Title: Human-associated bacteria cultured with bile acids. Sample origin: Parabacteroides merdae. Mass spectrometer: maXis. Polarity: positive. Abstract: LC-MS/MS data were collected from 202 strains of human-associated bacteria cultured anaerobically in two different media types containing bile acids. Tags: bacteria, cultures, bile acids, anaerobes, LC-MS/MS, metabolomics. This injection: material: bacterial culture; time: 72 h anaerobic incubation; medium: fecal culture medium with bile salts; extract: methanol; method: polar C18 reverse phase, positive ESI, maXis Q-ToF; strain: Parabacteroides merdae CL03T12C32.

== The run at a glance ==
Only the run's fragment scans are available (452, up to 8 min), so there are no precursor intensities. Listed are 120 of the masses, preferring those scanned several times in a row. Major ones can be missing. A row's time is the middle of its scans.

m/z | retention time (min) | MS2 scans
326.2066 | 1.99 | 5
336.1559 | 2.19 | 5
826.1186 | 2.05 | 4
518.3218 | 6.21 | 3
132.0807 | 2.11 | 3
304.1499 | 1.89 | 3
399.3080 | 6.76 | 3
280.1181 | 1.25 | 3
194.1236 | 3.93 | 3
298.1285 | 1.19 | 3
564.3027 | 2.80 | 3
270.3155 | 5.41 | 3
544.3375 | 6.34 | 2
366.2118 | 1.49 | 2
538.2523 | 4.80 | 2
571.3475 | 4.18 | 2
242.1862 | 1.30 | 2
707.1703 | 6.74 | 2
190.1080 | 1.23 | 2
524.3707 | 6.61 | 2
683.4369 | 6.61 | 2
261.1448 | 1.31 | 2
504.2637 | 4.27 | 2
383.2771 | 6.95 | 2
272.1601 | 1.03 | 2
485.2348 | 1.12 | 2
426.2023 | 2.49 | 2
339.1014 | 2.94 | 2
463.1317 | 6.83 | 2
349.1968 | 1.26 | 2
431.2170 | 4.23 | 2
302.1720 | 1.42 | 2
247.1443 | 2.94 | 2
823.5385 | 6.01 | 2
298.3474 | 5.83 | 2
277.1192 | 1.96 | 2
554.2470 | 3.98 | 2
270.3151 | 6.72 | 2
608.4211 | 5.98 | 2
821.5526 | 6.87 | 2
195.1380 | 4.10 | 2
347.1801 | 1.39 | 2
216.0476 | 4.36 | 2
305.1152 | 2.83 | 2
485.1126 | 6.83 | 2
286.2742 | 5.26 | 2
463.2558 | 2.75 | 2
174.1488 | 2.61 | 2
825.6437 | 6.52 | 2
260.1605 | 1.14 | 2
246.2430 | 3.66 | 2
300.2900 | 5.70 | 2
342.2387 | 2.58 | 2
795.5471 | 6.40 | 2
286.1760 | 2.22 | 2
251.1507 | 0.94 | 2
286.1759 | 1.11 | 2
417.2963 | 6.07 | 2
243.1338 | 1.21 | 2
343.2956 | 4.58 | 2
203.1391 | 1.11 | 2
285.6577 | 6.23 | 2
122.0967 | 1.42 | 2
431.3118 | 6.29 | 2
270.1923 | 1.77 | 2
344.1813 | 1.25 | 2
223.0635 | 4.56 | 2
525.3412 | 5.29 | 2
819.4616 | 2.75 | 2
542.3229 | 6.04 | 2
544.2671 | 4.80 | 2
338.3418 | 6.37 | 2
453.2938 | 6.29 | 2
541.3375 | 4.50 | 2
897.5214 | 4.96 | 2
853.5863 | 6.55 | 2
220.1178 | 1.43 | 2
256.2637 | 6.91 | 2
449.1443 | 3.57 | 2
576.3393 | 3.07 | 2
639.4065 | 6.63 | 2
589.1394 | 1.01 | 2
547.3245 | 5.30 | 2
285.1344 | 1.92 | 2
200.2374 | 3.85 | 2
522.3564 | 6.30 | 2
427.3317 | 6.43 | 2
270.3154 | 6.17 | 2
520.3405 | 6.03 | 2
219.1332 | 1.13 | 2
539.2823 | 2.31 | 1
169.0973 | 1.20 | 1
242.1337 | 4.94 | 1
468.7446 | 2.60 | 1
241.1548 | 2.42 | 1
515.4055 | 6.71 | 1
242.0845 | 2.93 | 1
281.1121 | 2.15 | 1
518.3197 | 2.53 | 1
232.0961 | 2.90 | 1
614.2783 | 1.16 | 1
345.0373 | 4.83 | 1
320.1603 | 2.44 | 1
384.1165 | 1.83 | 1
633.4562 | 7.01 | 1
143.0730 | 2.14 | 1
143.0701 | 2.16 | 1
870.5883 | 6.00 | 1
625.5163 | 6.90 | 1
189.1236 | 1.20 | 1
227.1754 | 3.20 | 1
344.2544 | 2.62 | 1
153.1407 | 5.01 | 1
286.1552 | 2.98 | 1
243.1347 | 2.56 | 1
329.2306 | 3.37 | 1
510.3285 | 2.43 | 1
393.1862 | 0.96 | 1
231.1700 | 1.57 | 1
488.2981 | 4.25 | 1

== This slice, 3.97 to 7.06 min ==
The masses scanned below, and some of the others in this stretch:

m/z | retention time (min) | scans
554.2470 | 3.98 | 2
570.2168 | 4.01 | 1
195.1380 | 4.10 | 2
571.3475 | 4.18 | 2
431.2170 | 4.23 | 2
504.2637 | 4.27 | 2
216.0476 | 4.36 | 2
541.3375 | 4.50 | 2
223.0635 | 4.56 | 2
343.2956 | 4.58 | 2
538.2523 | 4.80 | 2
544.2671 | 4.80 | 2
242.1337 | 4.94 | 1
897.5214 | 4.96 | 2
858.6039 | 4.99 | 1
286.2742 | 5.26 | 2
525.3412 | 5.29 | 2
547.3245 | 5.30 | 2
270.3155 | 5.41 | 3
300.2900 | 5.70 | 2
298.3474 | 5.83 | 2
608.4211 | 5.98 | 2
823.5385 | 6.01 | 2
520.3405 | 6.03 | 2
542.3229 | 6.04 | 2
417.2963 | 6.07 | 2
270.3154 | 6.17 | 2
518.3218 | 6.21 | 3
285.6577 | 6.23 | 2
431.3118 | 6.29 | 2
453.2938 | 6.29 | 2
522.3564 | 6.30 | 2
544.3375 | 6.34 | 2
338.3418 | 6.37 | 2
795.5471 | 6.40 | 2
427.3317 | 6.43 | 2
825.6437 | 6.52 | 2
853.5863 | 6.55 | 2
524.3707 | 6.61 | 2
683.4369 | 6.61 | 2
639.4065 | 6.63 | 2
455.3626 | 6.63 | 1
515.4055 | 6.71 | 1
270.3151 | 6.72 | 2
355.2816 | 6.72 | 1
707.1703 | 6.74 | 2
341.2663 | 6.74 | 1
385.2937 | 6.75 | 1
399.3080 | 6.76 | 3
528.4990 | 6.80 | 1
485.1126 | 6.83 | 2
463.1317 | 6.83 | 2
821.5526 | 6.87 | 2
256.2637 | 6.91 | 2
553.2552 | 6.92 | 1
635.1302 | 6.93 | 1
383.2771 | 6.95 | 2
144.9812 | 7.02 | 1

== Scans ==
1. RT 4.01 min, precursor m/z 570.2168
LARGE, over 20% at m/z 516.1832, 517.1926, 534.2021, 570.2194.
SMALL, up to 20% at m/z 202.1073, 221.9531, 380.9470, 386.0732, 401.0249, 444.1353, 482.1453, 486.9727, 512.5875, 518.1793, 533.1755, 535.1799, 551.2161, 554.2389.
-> Precursor loses H2O + NH3 to 535.1799, 3 H2O to 516.1832. No confident formula. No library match.

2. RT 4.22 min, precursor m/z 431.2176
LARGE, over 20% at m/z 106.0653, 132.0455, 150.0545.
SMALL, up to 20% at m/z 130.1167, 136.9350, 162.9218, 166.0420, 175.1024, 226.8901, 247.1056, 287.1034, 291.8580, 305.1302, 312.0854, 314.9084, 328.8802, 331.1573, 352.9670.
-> Composition C23H31N2O6+; not identified further. (p = 0.94).
Assigned peaks: 287.1034 = C15H15N2O4+ | 150.0545 = C8H8NO2+ | 106.0653 = C7H8N+

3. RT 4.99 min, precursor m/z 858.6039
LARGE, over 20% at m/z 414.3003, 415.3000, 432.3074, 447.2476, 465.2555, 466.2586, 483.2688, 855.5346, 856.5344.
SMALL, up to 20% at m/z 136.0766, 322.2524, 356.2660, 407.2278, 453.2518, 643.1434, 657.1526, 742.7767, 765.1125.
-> Small ions: 136.0766 C8H10NO+. No confident formula. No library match.

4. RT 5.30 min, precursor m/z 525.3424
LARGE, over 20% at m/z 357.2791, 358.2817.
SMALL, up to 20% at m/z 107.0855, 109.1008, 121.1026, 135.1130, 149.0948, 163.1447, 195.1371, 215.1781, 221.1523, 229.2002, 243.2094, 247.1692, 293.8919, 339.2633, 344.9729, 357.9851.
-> Composition C29H49O8+; not identified further. (p = 0.99). Likely class: Steroids and steroid derivatives.
Assigned peaks: 357.2791 = C24H37O2+ | 247.1692 = C16H23O2+ | 243.2094 = C18H27+ | 221.1523 = C14H21O2+ | 195.1371 = C12H19O2+ | 109.1008 = C8H13+ | 107.0855 = C8H11+

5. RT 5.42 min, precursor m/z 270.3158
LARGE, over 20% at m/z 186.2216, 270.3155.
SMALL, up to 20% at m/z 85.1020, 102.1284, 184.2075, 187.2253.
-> Composition C18H40N+; not identified further. (p = 1.00). Likely class: Organonitrogen compounds.
Assigned peaks: 270.3155 = C18H40N+ (precursor) | 186.2216 = C12H28N+ loss of C6H12 | 102.1284 = C6H16N+ | 85.1020 = C6H13+

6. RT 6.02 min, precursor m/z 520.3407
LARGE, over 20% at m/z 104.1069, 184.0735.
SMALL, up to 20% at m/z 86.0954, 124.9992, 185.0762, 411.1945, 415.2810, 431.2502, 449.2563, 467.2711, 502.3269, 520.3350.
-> LPC 18:2, C26H50NO7P, [M+H]+; lysophosphatidylcholine by its class-specific fragments.
Assigned peaks: 520.3350 = C26H51NO7P+ (precursor) | 502.3269 = C26H49NO6P+ loss of H2O | 415.2810 = C19H44O7P+ | 184.0735 = C5H15NO4P+ | 124.9992 = C2H6O4P+ | 104.1069 = C5H14NO+ | 86.0954 = C5H12N+

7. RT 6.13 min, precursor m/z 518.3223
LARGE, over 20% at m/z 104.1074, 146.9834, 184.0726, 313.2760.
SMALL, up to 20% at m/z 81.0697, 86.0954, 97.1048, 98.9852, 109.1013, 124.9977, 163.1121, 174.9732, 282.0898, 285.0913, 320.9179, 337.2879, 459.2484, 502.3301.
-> Composition C24H50NNaO7P+; not identified further. (p = 1.00).
Assigned peaks: 459.2484 = C21H41NaO7P+ loss of C3H9N | 313.2760 = C22H35N+• | 163.1121 = C11H15O+ | 146.9834 = C4H4O4P+ | 109.1013 = C8H13+ | 104.1074 = C5H14NO+ | 81.0697 = C6H9+

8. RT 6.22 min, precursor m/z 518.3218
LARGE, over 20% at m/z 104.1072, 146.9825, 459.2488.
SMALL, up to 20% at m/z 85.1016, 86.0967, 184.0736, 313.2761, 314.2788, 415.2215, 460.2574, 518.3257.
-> [M+Na]+ of C24H50NO7P. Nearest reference: LPC 16:0; the fit is partial.
Assigned peaks: 518.3257 = C24H50NNaO7P+ (precursor) | 459.2488 = C21H41NaO7P+ loss of C3H9N | 415.2215 = C19H37NaO6P+ | 313.2761 = C22H35N+• | 146.9825 = C2H5NaO4P+ | 104.1072 = C5H14NO+ | 86.0967 = C5H12N+ | 85.1016 = C6H13+

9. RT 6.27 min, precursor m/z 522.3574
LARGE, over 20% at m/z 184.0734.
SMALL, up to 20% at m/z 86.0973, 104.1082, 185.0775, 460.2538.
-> [M+H]+ of LPC 18:1, C26H52NO7P (rule-based lipid annotation).
Assigned peaks: 184.0734 = C5H15NO4P+ | 86.0973 = C5H12N+

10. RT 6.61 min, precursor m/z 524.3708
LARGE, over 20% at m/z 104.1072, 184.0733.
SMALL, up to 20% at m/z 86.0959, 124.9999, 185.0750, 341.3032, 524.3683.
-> LPC 18:0, C26H54NO7P, [M+H]+; lysophosphatidylcholine by its class-specific fragments.
Assigned peaks: 524.3683 = C26H55NO7P+ (precursor) | 341.3032 = C21H41O3+ | 184.0733 = C5H15NO4P+ | 124.9999 = C2H6O4P+ | 104.1072 = C5H14NO+ | 86.0959 = C5H12N+

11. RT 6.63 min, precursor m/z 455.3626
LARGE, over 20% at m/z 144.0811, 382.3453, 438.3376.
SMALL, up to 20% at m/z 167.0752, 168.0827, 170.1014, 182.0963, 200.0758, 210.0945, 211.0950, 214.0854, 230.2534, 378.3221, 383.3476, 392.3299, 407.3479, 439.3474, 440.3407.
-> C29H47N2O2+; most likely C29H46N2O2 as [M+H]+. No structure assigned. (p = 0.88).
Candidates for C29H46N2O2 [M+H]+, with the chance of each: CCCCCCCCCCCCCCCCCC1NC(C(=O)O)Cc2c1[nH]c1ccccc21 (in silico): 0.20 | other: 0.80
Assigned peaks: 438.3376 = C29H44NO2+ loss of NH3 | 392.3299 = C28H42N+ loss of CH5NO2 | 382.3453 = C27H44N+ loss of C2H3NO2 | 378.3221 = C23H42N2O2+• | 214.0854 = C13H12NO2+ | 182.0963 = C13H12N+ | 144.0811 = C10H10N+

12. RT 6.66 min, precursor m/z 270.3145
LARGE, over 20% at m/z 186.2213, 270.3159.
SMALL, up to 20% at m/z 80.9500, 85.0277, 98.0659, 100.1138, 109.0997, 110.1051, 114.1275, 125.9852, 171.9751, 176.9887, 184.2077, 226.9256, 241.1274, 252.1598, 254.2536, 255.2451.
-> Ion formula probably C18H40N+.

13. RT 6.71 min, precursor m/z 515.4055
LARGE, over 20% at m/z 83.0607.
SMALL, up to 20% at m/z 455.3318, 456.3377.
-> Small ions: 83.0607 C4H7N2+. Tentative formulas, best first: C28H55N2O6+, score 0.08. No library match.

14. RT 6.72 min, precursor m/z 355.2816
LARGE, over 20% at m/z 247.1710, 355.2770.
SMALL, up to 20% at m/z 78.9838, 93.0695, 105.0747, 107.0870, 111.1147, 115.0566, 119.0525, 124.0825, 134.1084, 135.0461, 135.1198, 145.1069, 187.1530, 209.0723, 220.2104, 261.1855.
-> Small ions: 93.0695 C7H9+. No confident formula. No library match.

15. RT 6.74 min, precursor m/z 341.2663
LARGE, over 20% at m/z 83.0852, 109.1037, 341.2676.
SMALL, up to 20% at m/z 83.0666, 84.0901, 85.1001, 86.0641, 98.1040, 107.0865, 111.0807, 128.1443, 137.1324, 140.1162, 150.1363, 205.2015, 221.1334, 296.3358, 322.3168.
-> Ion formula probably C20H37O4+. A better scan would help confirm this.

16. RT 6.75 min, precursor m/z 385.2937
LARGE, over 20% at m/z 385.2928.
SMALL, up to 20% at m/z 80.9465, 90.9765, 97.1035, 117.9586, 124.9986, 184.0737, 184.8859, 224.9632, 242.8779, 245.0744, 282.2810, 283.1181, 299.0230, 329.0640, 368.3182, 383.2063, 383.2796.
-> Likely siloxane background ion. A better scan would help confirm this. (p = 0.90)

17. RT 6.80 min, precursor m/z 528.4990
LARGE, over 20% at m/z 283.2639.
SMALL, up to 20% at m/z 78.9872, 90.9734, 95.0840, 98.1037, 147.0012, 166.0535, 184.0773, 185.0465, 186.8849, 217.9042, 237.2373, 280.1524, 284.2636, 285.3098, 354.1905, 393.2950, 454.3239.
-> Ion formula probably C32H66NO4+. (p = 0.55).
Candidates for C32H62O4 [M+NH4]+, with the chance of each: ethyl 12-dodecanoyloxyoctadecanoate, CCCCCCCCCCCC(=O)OC(CCCCCC)CCCCCCCCCCC(=O)OCC: 0.08 | 4-tetradecanoyloxybutyl tetradecanoate, CCCCCCCCCCCCCC(=O)OCCCCOC(=O)CCCCCCCCCCCCC: 0.07 | 3-tetradecanoyloxybutyl tetradecanoate, CCCCCCCCCCCCCC(=O)OCCC(C)OC(=O)CCCCCCCCCCCCC: 0.05 | 5-dodecanoyloxyoctan-4-yl dodecanoate, CCCCCCCCCCCC(=O)OC(CCC)C(CCC)OC(=O)CCCCCCCCCCC: 0.04 | (2-methyl-3-tetradecanoyloxypropyl) tetradecanoate, CCCCCCCCCCCCCC(=O)OCC(C)COC(=O)CCCCCCCCCCCCC: 0.04 | other: 0.72
Assigned peaks: 283.2639 = C18H35O2+

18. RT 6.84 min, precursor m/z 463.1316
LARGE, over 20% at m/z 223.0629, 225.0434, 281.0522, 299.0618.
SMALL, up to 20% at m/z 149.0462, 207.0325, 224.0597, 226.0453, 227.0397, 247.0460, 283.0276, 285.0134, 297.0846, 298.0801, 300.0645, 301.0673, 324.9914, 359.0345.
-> No confident formula. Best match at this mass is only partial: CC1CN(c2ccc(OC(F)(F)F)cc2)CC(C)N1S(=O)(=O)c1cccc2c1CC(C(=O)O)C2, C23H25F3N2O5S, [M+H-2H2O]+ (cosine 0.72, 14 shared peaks).

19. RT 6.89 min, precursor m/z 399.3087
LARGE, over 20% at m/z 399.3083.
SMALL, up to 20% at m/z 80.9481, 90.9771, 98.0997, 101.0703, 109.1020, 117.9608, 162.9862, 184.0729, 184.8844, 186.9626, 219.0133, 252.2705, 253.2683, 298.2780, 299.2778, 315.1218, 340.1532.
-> Small ions: 109.1020 C8H13+, 101.0703 C4H9N2O+. No confident formula. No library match.

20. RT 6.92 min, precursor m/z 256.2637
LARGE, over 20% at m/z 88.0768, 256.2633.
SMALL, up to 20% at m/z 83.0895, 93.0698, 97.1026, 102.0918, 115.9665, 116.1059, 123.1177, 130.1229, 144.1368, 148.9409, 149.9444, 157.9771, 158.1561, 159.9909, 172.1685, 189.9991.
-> C16H34NO+; most likely C16H33NO as [M+H]+. No structure assigned.

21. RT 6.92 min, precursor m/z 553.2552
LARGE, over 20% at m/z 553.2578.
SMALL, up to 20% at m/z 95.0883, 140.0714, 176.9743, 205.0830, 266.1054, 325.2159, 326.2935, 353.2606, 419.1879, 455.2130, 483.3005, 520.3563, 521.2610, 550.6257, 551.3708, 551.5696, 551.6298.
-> Small ions: 140.0714 C7H10NO2+. No confident formula. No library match.

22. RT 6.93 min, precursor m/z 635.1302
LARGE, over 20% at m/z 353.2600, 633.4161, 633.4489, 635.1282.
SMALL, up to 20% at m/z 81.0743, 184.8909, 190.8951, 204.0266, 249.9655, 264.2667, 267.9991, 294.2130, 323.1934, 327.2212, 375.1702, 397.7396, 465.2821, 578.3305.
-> Likely inorganic or metal-containing ion. A better scan would help confirm this. (p = 0.77)

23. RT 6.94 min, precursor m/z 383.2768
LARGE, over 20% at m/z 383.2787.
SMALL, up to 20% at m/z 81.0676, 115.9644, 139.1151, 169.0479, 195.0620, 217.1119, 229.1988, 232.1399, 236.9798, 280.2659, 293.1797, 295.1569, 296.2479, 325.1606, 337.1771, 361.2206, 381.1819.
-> Ion formula probably C22H39O5+. A better scan would help confirm this.

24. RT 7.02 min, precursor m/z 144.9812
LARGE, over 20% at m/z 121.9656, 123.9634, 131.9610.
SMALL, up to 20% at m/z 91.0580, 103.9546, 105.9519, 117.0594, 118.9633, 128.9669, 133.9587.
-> Likely inorganic or metal-containing ion. (p = 0.80)

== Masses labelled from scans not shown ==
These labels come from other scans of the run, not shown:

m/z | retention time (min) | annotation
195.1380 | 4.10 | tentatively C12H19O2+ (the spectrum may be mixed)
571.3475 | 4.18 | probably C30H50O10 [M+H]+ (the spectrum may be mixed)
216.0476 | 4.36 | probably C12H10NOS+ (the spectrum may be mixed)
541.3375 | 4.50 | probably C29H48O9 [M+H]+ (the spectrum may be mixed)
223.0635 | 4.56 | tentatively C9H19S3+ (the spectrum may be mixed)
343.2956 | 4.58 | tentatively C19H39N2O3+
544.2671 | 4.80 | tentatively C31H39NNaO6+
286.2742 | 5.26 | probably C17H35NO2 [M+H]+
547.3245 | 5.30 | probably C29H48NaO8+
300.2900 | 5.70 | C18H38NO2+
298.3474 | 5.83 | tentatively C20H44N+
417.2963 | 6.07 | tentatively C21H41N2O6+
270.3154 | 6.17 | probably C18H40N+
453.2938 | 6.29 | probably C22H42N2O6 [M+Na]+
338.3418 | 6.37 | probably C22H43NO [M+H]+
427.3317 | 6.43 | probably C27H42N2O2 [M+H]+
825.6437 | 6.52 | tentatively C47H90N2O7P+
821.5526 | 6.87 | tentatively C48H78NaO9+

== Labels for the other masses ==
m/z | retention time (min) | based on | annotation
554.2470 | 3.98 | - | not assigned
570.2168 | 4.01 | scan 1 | not assigned
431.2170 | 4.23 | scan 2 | C23H31N2O6+
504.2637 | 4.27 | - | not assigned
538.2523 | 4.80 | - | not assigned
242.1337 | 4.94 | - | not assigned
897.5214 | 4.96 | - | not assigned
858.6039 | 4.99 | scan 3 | not assigned
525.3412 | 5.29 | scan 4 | C29H49O8+
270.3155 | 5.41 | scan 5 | C18H40N+
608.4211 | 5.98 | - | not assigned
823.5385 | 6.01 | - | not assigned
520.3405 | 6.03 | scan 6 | LPC 18:2, C26H50NO7P [M+H]+
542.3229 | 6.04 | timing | probably [M+Na]+ of the molecule that gives 520.3405 (LPC 18:2)
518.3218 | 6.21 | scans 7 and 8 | tentatively LPC 16:0 or an isomer, C24H50NO7P [M+Na]+
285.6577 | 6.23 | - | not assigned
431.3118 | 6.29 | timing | probably [M+H]+ of the molecule that gives 453.2938 (C22H42N2O6)
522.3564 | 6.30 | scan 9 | LPC 18:1, C26H52NO7P [M+H]+
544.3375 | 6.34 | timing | probably [M+Na]+ of the molecule that gives 522.3564 (LPC 18:1)
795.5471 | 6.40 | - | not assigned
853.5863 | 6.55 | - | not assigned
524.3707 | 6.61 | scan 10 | LPC 18:0, C26H54NO7P [M+H]+
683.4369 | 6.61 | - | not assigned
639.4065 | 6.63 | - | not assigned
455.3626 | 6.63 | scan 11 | probably C29H46N2O2 [M+H]+
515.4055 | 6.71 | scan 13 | not assigned
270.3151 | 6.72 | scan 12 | tentatively C18H40N+
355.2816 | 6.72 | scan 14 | not assigned
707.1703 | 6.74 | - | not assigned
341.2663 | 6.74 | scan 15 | tentatively C20H37O4+
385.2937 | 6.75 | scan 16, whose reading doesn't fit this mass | not assigned
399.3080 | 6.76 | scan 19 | not assigned
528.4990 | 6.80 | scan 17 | tentatively C32H66NO4+
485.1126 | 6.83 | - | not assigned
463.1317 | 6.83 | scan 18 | not assigned
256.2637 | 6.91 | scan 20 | probably C16H33NO [M+H]+
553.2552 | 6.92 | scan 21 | not assigned
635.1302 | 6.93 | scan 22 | probably an inorganic or metal-containing ion
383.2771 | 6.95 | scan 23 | tentatively C22H39O5+
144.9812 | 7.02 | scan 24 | probably an inorganic or metal-containing ion

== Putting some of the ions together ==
- At 6.03 min, 2 masses probably come from one molecule, LPC 18:2 (C26H50NO7P): 520.3405 [M+H]+ and 542.3229 [M+Na]+.
- At 6.29 min, 2 masses probably come from one molecule, C22H42N2O6: 453.2938 [M+Na]+ and 431.3118 [M+H]+.
- At 6.30 min, 2 masses probably come from one molecule, LPC 18:1 (C26H52NO7P): 522.3564 [M+H]+ and 544.3375 [M+Na]+.